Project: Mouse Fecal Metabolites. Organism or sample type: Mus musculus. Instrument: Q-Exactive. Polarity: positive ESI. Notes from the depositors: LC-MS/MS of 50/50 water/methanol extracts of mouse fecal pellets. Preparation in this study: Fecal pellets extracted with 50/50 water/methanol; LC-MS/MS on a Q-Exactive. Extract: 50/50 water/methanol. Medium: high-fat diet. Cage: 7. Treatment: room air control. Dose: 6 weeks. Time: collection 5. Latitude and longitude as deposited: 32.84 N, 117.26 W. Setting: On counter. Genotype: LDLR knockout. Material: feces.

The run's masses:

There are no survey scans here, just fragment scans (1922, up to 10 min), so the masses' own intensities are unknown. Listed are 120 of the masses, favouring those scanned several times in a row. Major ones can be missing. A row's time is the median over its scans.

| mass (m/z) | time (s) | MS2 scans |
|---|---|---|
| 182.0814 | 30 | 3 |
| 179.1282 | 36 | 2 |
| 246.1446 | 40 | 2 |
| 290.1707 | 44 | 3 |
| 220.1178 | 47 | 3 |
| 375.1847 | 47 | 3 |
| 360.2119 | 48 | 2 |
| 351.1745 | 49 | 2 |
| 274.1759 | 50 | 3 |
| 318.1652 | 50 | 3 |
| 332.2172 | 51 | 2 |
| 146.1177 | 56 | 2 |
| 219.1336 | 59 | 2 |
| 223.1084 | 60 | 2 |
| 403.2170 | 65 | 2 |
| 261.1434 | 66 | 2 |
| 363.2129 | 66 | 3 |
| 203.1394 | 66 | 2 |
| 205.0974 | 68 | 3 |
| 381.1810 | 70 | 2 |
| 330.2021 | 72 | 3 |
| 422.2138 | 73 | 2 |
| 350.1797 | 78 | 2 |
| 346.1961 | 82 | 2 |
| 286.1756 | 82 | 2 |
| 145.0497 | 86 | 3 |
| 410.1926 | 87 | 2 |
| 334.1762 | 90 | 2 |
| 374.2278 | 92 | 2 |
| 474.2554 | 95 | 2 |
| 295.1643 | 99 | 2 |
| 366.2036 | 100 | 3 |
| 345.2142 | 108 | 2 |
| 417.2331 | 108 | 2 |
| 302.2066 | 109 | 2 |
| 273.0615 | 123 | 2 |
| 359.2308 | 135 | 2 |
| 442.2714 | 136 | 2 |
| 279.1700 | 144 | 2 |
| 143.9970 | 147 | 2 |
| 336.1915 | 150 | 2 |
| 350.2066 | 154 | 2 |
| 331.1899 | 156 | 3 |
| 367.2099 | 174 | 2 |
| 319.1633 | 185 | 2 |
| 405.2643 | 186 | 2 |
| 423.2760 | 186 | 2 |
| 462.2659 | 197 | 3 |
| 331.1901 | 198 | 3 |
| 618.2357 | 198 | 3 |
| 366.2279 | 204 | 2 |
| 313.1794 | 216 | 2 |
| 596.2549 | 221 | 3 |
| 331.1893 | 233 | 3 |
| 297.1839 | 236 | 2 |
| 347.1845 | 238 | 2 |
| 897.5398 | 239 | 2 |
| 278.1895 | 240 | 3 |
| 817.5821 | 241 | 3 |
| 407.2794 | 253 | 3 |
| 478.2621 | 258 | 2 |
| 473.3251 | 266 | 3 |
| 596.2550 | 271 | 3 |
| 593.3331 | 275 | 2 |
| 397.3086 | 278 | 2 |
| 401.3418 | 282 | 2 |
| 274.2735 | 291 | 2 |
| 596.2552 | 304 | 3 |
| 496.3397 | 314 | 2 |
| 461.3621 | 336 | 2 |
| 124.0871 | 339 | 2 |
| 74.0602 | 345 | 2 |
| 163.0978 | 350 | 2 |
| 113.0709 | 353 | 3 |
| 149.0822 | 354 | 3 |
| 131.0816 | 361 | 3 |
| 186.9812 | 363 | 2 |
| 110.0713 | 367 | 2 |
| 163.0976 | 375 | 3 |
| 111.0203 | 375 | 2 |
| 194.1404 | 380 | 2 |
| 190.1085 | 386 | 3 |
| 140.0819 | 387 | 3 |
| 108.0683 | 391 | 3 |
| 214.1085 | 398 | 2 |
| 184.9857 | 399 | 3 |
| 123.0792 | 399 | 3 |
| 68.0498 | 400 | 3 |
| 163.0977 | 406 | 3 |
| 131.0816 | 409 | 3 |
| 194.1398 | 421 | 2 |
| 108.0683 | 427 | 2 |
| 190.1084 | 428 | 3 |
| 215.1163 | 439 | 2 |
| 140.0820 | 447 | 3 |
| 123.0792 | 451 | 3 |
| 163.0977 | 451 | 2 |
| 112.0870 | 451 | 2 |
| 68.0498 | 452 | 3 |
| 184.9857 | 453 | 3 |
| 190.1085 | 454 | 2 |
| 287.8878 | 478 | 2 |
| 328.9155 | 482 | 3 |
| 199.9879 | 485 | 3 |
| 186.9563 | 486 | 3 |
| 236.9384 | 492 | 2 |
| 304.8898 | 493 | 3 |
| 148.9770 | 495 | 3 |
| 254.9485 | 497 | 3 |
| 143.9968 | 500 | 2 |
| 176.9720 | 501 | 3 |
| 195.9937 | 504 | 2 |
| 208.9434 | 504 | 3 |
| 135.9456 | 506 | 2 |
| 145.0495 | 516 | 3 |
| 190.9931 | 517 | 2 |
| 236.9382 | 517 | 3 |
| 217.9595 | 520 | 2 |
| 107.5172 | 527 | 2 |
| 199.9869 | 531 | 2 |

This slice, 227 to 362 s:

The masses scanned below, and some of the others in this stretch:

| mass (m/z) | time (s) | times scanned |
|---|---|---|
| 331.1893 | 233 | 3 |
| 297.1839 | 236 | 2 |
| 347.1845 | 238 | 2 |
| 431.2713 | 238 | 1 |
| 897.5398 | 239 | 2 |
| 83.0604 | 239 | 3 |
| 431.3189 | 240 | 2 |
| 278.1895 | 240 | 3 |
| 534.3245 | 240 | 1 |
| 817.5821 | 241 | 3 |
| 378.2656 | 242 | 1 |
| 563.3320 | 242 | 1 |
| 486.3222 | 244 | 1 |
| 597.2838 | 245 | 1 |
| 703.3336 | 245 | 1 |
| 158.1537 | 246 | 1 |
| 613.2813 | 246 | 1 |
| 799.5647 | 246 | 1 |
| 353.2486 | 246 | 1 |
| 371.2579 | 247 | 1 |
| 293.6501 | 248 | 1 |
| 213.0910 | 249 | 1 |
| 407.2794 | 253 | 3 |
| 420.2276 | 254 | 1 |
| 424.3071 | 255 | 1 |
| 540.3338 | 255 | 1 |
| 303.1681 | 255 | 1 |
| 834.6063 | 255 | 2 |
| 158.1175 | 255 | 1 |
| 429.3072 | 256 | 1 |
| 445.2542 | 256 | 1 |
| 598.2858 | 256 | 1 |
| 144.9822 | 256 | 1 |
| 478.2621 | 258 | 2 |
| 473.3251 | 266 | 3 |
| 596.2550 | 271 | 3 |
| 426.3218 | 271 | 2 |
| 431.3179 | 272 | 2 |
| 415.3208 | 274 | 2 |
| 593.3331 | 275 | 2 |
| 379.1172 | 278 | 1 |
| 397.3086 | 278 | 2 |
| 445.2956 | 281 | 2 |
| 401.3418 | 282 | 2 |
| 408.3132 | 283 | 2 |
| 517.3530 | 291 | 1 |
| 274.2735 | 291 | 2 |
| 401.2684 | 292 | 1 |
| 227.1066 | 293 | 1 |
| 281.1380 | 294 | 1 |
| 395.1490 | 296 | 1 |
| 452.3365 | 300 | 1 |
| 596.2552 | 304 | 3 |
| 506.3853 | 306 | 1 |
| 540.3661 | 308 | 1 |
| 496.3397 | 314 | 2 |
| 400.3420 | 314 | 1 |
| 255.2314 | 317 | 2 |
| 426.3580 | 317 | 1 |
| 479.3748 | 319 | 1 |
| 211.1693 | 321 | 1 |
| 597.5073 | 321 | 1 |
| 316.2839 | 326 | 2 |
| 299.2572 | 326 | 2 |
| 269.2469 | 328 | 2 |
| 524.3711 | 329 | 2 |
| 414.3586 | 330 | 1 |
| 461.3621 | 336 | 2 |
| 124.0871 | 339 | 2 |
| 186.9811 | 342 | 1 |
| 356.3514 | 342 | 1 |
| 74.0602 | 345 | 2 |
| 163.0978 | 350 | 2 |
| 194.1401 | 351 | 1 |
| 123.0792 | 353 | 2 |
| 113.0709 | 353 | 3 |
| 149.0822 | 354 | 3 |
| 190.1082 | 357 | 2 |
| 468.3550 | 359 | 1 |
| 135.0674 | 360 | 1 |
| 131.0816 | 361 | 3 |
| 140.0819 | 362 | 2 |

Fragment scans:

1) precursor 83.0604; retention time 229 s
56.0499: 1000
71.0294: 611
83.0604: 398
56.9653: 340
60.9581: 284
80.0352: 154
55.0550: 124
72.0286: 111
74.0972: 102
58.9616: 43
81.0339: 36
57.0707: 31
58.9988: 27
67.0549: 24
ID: The ion is C4H7N2+. This scan alone may not settle the call. Some main peaks are unassigned, so the spectrum may be mixed.

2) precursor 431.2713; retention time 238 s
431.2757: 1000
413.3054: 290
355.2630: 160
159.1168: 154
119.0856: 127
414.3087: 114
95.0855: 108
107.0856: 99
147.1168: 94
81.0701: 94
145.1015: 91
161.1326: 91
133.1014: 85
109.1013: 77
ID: Low-mass fragments fit 161.1326 C12H17+, 159.1168 C12H15+, 147.1168 C11H15+, 145.1015 C11H13+, 133.1014 C10H13+, 119.0856 C9H11+, 109.1013 C8H13+, 107.0856 C8H11+, 95.0855 C7H11+, 81.0701 C6H9+.

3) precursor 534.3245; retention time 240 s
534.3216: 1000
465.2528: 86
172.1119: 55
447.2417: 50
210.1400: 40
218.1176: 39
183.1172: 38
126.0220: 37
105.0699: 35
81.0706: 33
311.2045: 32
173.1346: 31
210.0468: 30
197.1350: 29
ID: Low-mass fragments fit 172.1119 C12H14N+, 105.0699 C8H9+, 81.0706 C6H9+.

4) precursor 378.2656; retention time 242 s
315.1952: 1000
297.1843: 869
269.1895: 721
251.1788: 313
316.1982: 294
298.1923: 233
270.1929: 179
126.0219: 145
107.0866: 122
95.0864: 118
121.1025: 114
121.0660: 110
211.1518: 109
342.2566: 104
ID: C22H36NO4+; most likely C22H32O4 as [M+NH4]+. No structure assigned.
Peaks:
  315.1952 C20H27O3+
  298.1923 C20H26O2+•
  297.1843 C20H25O2+
  269.1895 C19H25O+
  251.1788 C19H23+
  121.0660 C8H9O+
  107.0866 C8H11+
  95.0864 C7H11+

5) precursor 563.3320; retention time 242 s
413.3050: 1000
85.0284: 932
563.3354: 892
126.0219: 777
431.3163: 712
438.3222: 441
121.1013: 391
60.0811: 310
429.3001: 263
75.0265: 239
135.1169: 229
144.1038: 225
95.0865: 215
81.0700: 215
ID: C27H51N2O8S+; most likely C27H50N2O8S as [M+H]+. No structure assigned.
Chance of each structure for C27H50N2O8S [M+H]+:
  C[N+](C)(C)CC(CC(=O)[O-])OC(=O)CCCCCCCC=CCCCCCCCC(=O)NCCS(=O)(=O)O (in silico): 0.19
  other: 0.81
Peaks:
  563.3354 C27H51N2O8S+ (precursor)
  431.3163 C24H47O4S+ loss of C3H4N2O4
  135.1169 C10H15+
  126.0219 C2H8NO3S+
  121.1013 C9H13+
  95.0865 C7H11+
  85.0284 C4H5O2+
  81.0700 C6H9+
  75.0265 C3H7S+
  60.0811 C3H10N+

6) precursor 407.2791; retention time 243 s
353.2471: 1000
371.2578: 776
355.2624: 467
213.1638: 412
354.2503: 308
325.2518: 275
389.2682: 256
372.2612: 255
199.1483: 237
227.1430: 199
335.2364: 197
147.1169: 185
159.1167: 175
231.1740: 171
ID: [M+H]+ of C24H38O5. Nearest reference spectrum 3-alpha-7-beta-12-keto, CC(CCC(=O)O)C1CCC2C3C(O)CC4CC(O)CCC4(C)C3CC(=O)C12C; the fit is partial, so an isomer is as likely.
Peaks:
  389.2682 C24H37O4+ loss of H2O
  371.2578 C24H35O3+ loss of 2 H2O
  353.2471 C24H33O2+ loss of 3 H2O
  335.2364 C24H31O+
  325.2518 C23H33O+
  231.1740 C16H23O+ loss of C8H16O4
  213.1638 C16H21+ loss of C8H18O5
  199.1483 C15H19+
  159.1167 C12H15+
  147.1169 C11H15+

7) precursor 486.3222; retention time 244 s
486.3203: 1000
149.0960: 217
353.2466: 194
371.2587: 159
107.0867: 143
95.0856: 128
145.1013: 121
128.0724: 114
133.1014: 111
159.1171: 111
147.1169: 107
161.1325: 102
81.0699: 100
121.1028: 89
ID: Ion formula probably C29H44NO5+. This scan alone may not settle the call.
Peaks:
  486.3203 C29H44NO5+ (precursor)
  371.2587 C24H35O3+ loss of C5H9NO2
  353.2466 C24H33O2+ loss of C5H11NO3
  161.1325 C12H17+
  159.1171 C12H15+
  149.0960 C10H13O+
  147.1169 C11H15+
  145.1013 C11H13+
  133.1014 C10H13+
  107.0867 C8H11+
  95.0856 C7H11+
  81.0699 C6H9+

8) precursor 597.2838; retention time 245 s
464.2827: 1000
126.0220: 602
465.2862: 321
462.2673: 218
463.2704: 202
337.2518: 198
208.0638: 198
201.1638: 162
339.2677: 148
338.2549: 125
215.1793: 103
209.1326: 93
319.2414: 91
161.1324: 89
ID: Tentatively Taurochenodeoxycholic acid 3-sulfate, CC(CCC(=O)NCCS(=O)(=O)O)C1CCC2C3C(O)CC4CC(OS(=O)(=O)O)CCC4(C)C3CCC12C or a related isomer (C26H45NO9S2, [M+NH4]+).
Chance of each structure for C26H45NO9S2 [M+NH4]+:
  Taurochenodeoxycholic acid 3-sulfate, CC(CCC(=O)NCCS(=O)(=O)O)C1CCC2C3C(O)CC4CC(OS(=O)(=O)O)CCC4(C)C3CCC12C: 0.18
  Taurochenodeoxycholic acid 7-sulfate, CC(CCC(=O)NCCS(=O)(=O)O)C1CCC2C3C(OS(=O)(=O)O)CC4CC(O)CCC4(C)C3CCC12C: 0.04
  other: 0.78
Peaks:
  464.2827 C22H42NO9+ loss of C4H7NS2
  463.2704 C23H43O7S+ loss of C3H6N2O2S
  462.2673 C22H40NO9+ loss of C4H9NS2
  339.2677 C24H35O+
  338.2549 C16H36NO6+
  215.1793 C16H23+
  208.0638 C7H14NO4S+
  201.1638 C15H21+
  161.1324 C12H17+
  126.0220 C2H8NO3S+

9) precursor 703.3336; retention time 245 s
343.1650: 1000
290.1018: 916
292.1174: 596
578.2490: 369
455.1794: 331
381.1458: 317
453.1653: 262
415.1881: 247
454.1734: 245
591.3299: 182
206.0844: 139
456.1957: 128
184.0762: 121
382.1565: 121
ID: C38H47N4O9+; most likely C38H46N4O9 as [M+H]+. No structure assigned. This scan alone may not settle the call.
Peaks:
  578.2490 C31H36N3O8+ loss of C7H11NO
  456.1957 C20H30N3O9+
  453.1653 C24H25N2O7+
  381.1458 C21H21N2O5+
  343.1650 C19H23N2O4+
  292.1174 C15H18NO5+
  290.1018 C15H16NO5+
  206.0844 C14H10N2+•
  184.0762 C12H10NO+

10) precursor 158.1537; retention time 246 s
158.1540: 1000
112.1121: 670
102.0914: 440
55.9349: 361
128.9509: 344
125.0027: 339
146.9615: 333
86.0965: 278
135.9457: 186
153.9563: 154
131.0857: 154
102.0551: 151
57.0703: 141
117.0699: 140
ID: C9H20NO+; most likely C9H19NO as [M+H]+. No structure assigned.

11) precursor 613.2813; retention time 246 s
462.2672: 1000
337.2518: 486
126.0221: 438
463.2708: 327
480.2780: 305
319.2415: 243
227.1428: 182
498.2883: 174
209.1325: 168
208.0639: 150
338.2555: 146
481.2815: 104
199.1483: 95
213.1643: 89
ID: Tentatively 3-Sulfocholyltaurine, CC(CCC(=O)NCCS(=O)(=O)O)C1CCC2C3C(O)CC4CC(OS(=O)(=O)O)CCC4(C)C3CC(O)C12C or a related isomer (C26H45NO10S2, [M+NH4]+). Class: Steroids and steroid derivatives.
Chance of each structure for C26H45NO10S2 [M+NH4]+:
  3-Sulfocholyltaurine, CC(CCC(=O)NCCS(=O)(=O)O)C1CCC2C3C(O)CC4CC(OS(=O)(=O)O)CCC4(C)C3CC(O)C12C: 0.28
  CC(CCC(=O)NCCS(=O)(=O)O)C1CCC2C3C(OS(=O)(=O)O)CC4CC(O)CCC4(C)C3CC(O)C12C: 0.14
  CC(CCC(=O)NCCS(=O)(=O)O)C1CCC2C3C(O)CC4CC(O)CCC4(C)C3CC(OS(=O)(=O)O)C12C (in silico): 0.03
  other: 0.55
Peaks:
  498.2883 C23H48NO6S2+ loss of C3HNO4
  462.2672 C22H40NO9+ loss of C4H9NOS2
  227.1428 C16H19O+
  213.1643 C16H21+
  208.0639 C7H14NO4S+
  199.1483 C15H19+
  126.0221 C2H8NO3S+

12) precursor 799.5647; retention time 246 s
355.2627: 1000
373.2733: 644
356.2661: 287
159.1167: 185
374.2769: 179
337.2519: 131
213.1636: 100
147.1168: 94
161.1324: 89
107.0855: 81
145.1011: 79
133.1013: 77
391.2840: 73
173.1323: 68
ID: Low-mass fragments fit 173.1323 C13H17+, 161.1324 C12H17+, 159.1167 C12H15+, 147.1168 C11H15+, 145.1011 C11H13+, 133.1013 C10H13+, 107.0855 C8H11+.

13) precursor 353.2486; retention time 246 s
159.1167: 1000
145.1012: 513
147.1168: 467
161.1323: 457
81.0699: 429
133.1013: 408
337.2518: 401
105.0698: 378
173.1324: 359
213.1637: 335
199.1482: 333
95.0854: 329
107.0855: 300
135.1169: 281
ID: The ion is C24H33O2+. This scan alone may not settle the call.
Peaks:
  213.1637 C16H21+ loss of C8H12O2
  199.1482 C15H19+ loss of C9H14O2
  173.1324 C13H17+ loss of C11H16O2
  161.1323 C12H17+ loss of C12H16O2
  159.1167 C12H15+ loss of C12H18O2
  147.1168 C11H15+
  145.1012 C11H13+
  135.1169 C10H15+
  133.1013 C10H13+
  107.0855 C8H11+
  105.0698 C8H9+
  95.0854 C7H11+
  81.0699 C6H9+

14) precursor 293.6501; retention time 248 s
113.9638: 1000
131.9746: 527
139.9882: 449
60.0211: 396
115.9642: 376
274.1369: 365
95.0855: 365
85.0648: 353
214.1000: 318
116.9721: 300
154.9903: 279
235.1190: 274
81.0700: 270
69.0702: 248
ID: Low-mass fragments fit 81.0700 C6H9+, 69.0702 C5H9+.

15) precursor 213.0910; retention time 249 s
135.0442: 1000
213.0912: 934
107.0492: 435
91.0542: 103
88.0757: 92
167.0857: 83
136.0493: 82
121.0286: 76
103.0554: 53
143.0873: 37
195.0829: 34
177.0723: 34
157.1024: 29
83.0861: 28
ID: Tentatively Pinosylvin, Oc1cc(O)cc(C=Cc2ccccc2)c1 (C14H12O2, [M+H]+).
Chance of each structure for C14H12O2 [M+H]+:
  Pinosylvin, Oc1cc(O)cc(C=Cc2ccccc2)c1: 0.62
  2-phenyl-2,3-dihydro-1-benzofuran-4-ol, Oc1cccc2c1CC(c1ccccc1)O2: 0.04
  other: 0.34
Peaks:
  213.0912 C14H13O2+ (precursor)
  167.0857 C13H11+ loss of CH2O2
  135.0442 C8H7O2+ loss of C6H6
  121.0286 C7H5O2+ loss of C7H8
  107.0492 C7H7O+ loss of C7H6O
  103.0554 C8H7+ loss of C6H6O2
  91.0542 C7H7+ loss of C7H6O2

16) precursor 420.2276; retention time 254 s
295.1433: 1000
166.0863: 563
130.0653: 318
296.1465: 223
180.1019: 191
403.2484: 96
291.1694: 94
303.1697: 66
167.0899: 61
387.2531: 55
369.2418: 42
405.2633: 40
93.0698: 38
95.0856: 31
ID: C25H30N3O3+; most likely C25H29N3O3 as [M+H]+. No structure assigned.
Peaks:
  303.1697 C17H23N2O3+ loss of C8H7N
  295.1433 C18H19N2O2+ loss of C7H11NO
  291.1694 C16H23N2O3+ loss of C9H7N
  180.1019 C10H14NO2+
  166.0863 C9H12NO2+
  130.0653 C9H8N+

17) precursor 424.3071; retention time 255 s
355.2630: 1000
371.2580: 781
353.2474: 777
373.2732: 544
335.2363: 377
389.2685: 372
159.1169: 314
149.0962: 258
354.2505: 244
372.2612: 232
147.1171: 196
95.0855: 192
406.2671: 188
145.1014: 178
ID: This mass peaks at the same time as that of scan 6, and together they fit one molecule, C24H38O5, as [M+H]+ there and [M+NH4]+ here. The ion is then C24H42NO5+.
Peaks:
  389.2685 C24H37O4+ loss of H2O + NH3
  371.2580 C24H35O3+ loss of 2 H2O + NH3
  353.2474 C24H33O2+
  335.2363 C24H31O+
  159.1169 C12H15+
  149.0962 C10H13O+
  147.1171 C11H15+
  145.1014 C11H13+
  95.0855 C7H11+

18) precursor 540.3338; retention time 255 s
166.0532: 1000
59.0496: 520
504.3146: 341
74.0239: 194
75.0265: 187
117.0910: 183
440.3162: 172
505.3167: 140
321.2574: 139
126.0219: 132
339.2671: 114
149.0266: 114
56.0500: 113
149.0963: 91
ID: Ion formula probably C29H50NO6S+.
Peaks:
  504.3146 C29H46NO4S+ loss of 2 H2O
  339.2671 C24H35O+
  166.0532 C5H12NO3S+
  149.0963 C10H13O+
  149.0266 C5H9O3S+
  126.0219 C2H8NO3S+
  117.0910 C6H13O2+
  75.0265 C3H7S+
  74.0239 C2H4NO2+
  59.0496 C3H7O+
  56.0500 C3H6N+

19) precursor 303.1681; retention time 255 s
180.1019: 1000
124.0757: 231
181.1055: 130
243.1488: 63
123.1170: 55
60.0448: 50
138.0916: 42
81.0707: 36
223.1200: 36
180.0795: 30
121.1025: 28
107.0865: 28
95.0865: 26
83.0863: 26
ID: Ion formula probably C17H23N2O3+. This scan alone may not settle the call.
Peaks:
  243.1488 C15H19N2O+ loss of C2H4O2
  180.1019 C10H14NO2+ loss of C7H9NO
  138.0916 C8H12NO+ loss of C9H11NO2
  124.0757 C7H10NO+ loss of C10H13NO2
  123.1170 C9H15+ loss of C8H8N2O3
  60.0448 C2H6NO+

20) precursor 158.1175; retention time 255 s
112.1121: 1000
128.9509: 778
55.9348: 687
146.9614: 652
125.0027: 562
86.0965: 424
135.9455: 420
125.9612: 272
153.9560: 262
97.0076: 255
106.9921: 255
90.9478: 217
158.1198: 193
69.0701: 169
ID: C8H16NO2+; most likely C8H15NO2 as [M+H]+. No structure assigned. Some main peaks are unassigned, so the spectrum may be mixed.

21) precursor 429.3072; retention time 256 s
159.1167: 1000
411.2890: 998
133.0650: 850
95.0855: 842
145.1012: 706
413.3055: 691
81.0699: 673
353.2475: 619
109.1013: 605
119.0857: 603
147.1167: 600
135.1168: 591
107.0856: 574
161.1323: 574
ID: Low-mass fragments fit 161.1323 C12H17+, 159.1167 C12H15+, 147.1167 C11H15+, 145.1012 C11H13+, 135.1168 C10H15+, 119.0857 C9H11+, 109.1013 C8H13+, 107.0856 C8H11+, 95.0855 C7H11+, 81.0699 C6H9+.

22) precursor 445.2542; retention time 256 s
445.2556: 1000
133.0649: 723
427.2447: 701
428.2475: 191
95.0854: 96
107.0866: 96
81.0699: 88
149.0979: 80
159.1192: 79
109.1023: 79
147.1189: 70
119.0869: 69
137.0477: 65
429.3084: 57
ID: C24H38NaO6+; most likely C24H38O6 as [M+Na]+. No structure assigned. Another ion of the same compound would help confirm this.
Peaks:
  445.2556 C24H38NaO6+ (precursor)
  427.2447 C24H36NaO5+ loss of H2O
  133.0649 C9H9O+
  109.1023 C8H13+
  107.0866 C8H11+
  95.0854 C7H11+
  81.0699 C6H9+

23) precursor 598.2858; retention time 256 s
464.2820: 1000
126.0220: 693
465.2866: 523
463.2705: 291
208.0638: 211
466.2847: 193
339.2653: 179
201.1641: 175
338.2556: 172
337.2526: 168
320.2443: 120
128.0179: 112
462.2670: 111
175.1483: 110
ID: Tentatively Taurochenodeoxycholic acid 3-sulfate, CC(CCC(=O)NCCS(=O)(=O)O)C1CCC2C3C(O)CC4CC(OS(=O)(=O)O)CCC4(C)C3CCC12C (C26H45NO9S2, [M+NH4]+). What was isolated is the M+1 isotope of that ion.

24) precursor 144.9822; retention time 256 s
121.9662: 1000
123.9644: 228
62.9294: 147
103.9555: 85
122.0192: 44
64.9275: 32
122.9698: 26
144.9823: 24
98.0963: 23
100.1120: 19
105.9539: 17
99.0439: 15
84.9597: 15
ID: Reads as inorganic or metal-containing ion.

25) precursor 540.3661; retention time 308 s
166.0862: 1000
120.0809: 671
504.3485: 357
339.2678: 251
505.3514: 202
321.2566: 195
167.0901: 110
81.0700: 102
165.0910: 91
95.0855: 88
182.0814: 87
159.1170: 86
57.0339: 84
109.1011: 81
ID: [M+H]+ of C33H49NO5, probably Phe-DCA, CC(CCC(=O)NC(Cc1ccccc1)C(=O)O)C1CCC2C3CCC4CC(O)CCC4(C)C3CC(O)C12C. Class: Steroids and steroid derivatives.
Chance of each structure for C33H49NO5 [M+H]+:
  Phe-DCA, CC(CCC(=O)NC(Cc1ccccc1)C(=O)O)C1CCC2C3CCC4CC(O)CCC4(C)C3CC(O)C12C: 0.70
  Phenylalanine conjugated chenodeoxycholic acid, CC(CCC(=O)NC(Cc1ccccc1)C(=O)O)C1CCC2C3C(O)CC4CC(O)CCC4(C)C3CCC12C: 0.04
  other: 0.26
Peaks:
  504.3485 C33H46NO3+ loss of 2 H2O
  339.2678 C24H35O+
  321.2566 C24H33+
  182.0814 C9H12NO3+
  166.0862 C9H12NO2+ from *NC(Cc1ccccc1)C(=O)O
  165.0910 C10H13O2+
  159.1170 C12H15+
  120.0809 C8H10N+ phenylalanine immonium
  109.1011 C8H13+
  95.0855 C7H11+
  81.0700 C6H9+
  57.0339 C3H5O+

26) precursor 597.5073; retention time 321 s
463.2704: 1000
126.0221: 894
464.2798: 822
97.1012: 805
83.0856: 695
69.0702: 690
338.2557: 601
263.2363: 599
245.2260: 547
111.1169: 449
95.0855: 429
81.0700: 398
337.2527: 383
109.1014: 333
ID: The ion is C36H69O6+.
Peaks:
  263.2363 C18H31O+
  245.2260 C18H29+
  111.1169 C8H15+
  109.1014 C8H13+
  97.1012 C7H13+
  95.0855 C7H11+
  83.0856 C6H11+
  81.0700 C6H9+
  69.0702 C5H9+

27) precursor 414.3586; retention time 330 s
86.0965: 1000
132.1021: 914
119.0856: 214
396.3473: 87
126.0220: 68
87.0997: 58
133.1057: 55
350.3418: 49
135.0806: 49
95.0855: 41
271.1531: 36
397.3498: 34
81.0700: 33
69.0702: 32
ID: Level 3: related to the [M+H]+ ion of 3-hydroxyhexadecanoyl leucine, CCCCCCCCCCCCCC(O)CC(=O)NC(CC(C)C)C(=O)O, with +C2H4 (+28.0313 Da). Ion C24H48NO4+, neutral C24H47NO4. Most simply C2H4 more (chain two carbons longer, or two methyls), position undetermined. The link is tentative.
Peaks:
  396.3473 C24H46NO3+ loss of H2O
  350.3418 C23H44NO+ loss of CH2O2 + H2O
  132.1021 C6H14NO2+
  95.0855 C7H11+
  86.0965 C5H12N+
  81.0700 C6H9+
  69.0702 C5H9+

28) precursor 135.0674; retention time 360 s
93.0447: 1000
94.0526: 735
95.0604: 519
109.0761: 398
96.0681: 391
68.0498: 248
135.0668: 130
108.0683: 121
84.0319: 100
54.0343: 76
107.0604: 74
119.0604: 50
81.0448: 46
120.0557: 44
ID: C6H7N4+; most likely C6H6N4 as [M+H]+. No structure assigned.
Peaks:
  135.0668 C6H7N4+ (precursor)
  95.0604 C5H7N2+ loss of CN2
  94.0526 C5H6N2+•
  93.0447 C5H5N2+ loss of CH2N2
  81.0448 C4H5N2+ loss of C2H2N2
  68.0498 C4H6N+ loss of C2HN3
  54.0343 C3H4N+ loss of C3H3N3

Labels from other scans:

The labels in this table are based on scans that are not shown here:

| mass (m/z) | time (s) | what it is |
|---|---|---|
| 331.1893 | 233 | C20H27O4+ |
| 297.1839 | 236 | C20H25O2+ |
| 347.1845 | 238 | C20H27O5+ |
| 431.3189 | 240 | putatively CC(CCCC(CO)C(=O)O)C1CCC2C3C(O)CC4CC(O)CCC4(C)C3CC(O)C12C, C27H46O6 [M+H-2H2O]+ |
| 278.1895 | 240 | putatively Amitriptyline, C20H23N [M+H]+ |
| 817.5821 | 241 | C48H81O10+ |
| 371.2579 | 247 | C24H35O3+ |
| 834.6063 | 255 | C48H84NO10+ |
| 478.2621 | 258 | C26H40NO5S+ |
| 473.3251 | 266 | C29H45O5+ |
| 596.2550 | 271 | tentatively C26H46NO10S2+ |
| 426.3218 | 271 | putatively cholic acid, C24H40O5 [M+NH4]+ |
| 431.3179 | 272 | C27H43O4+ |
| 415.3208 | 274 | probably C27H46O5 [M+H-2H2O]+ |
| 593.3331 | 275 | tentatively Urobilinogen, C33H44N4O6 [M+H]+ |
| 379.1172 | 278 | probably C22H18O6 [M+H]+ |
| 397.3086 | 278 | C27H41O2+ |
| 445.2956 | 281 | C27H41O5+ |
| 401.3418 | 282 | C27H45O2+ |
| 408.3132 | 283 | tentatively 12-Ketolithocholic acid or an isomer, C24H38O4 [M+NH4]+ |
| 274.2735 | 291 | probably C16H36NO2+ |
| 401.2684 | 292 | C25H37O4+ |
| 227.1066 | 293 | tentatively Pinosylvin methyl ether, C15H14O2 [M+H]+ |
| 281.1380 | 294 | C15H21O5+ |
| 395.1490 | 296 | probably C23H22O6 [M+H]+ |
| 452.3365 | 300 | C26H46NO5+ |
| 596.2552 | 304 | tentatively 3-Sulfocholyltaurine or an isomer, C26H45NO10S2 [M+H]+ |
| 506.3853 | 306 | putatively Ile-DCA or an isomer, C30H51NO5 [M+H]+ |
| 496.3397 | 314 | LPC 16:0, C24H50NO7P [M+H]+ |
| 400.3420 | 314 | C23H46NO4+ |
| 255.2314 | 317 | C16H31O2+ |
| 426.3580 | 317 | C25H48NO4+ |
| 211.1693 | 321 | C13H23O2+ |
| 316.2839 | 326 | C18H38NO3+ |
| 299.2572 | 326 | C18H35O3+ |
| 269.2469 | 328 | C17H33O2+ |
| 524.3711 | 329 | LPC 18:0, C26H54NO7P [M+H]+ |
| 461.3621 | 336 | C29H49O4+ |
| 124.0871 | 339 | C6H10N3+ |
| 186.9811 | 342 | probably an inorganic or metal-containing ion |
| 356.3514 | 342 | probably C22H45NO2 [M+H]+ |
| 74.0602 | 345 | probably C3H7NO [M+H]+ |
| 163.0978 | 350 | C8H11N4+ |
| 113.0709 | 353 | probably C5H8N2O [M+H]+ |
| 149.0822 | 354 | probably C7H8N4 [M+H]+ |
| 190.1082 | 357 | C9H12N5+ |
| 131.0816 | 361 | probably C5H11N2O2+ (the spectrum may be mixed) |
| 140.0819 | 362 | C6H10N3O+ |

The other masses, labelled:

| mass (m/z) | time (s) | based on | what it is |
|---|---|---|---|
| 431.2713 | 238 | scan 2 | not assigned |
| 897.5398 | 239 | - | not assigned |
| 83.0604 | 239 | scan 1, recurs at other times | probably C4H7N2+ (the spectrum may be mixed) (perhaps background, or a peak's tail) |
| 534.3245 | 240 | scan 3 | not assigned |
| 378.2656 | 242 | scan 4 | probably C22H32O4 [M+NH4]+ |
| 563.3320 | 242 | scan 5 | probably C27H50N2O8S [M+H]+ |
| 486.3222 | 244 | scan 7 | tentatively C29H44NO5+ |
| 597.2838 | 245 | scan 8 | tentatively Taurochenodeoxycholic acid 3-sulfate or an isomer, C26H45NO9S2 [M+NH4]+ |
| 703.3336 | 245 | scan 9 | probably C38H46N4O9 [M+H]+ |
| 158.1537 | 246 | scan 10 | probably C9H19NO [M+H]+ |
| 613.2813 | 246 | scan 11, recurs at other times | tentatively 3-Sulfocholyltaurine or an isomer, C26H45NO10S2 [M+NH4]+ (perhaps background, or a peak's tail) |
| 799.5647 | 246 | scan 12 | not assigned |
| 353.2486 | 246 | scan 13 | probably C24H33O2+ |
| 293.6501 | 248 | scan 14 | not assigned |
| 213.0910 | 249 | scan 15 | tentatively Pinosylvin, C14H12O2 [M+H]+ |
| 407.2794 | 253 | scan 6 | tentatively 3-alpha-7-beta-12-keto or an isomer, C24H38O5 [M+H]+ |
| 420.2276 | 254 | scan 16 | probably C25H29N3O3 [M+H]+ |
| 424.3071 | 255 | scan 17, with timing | probably [M+NH4]+ of the molecule that gives 407.2794 (tentatively 3-alpha-7-beta-12-keto or an isomer) |
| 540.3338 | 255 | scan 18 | tentatively C29H50NO6S+ |
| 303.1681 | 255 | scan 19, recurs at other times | tentatively C17H23N2O3+ (perhaps background, or a peak's tail) |
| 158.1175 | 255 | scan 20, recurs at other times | probably C8H15NO2 [M+H]+ (the spectrum may be mixed) (perhaps background, or a peak's tail) |
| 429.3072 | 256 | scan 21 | not assigned |
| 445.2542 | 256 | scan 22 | probably C24H38O6 [M+Na]+ |
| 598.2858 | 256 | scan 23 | perhaps an isotope peak of C26H49N2O9S2+ |
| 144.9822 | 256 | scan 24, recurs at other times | probably an inorganic or metal-containing ion (perhaps background, or a peak's tail) |
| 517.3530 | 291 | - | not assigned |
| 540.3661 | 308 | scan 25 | likely Phe-DCA, C33H49NO5 [M+H]+ |
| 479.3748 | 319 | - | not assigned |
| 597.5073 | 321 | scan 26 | C36H69O6+ |
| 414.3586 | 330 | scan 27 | probably C24H47NO4 [M+H]+ |
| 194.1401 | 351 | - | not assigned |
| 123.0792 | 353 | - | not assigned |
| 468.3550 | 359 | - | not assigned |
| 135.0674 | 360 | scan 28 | probably C6H6N4 [M+H]+ |

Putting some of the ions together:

- At 253 s, 2 masses probably come from one molecule, tentatively 3-alpha-7-beta-12-keto or an isomer (C24H38O5): 407.2794 [M+H]+ and 424.3071 [M+NH4]+.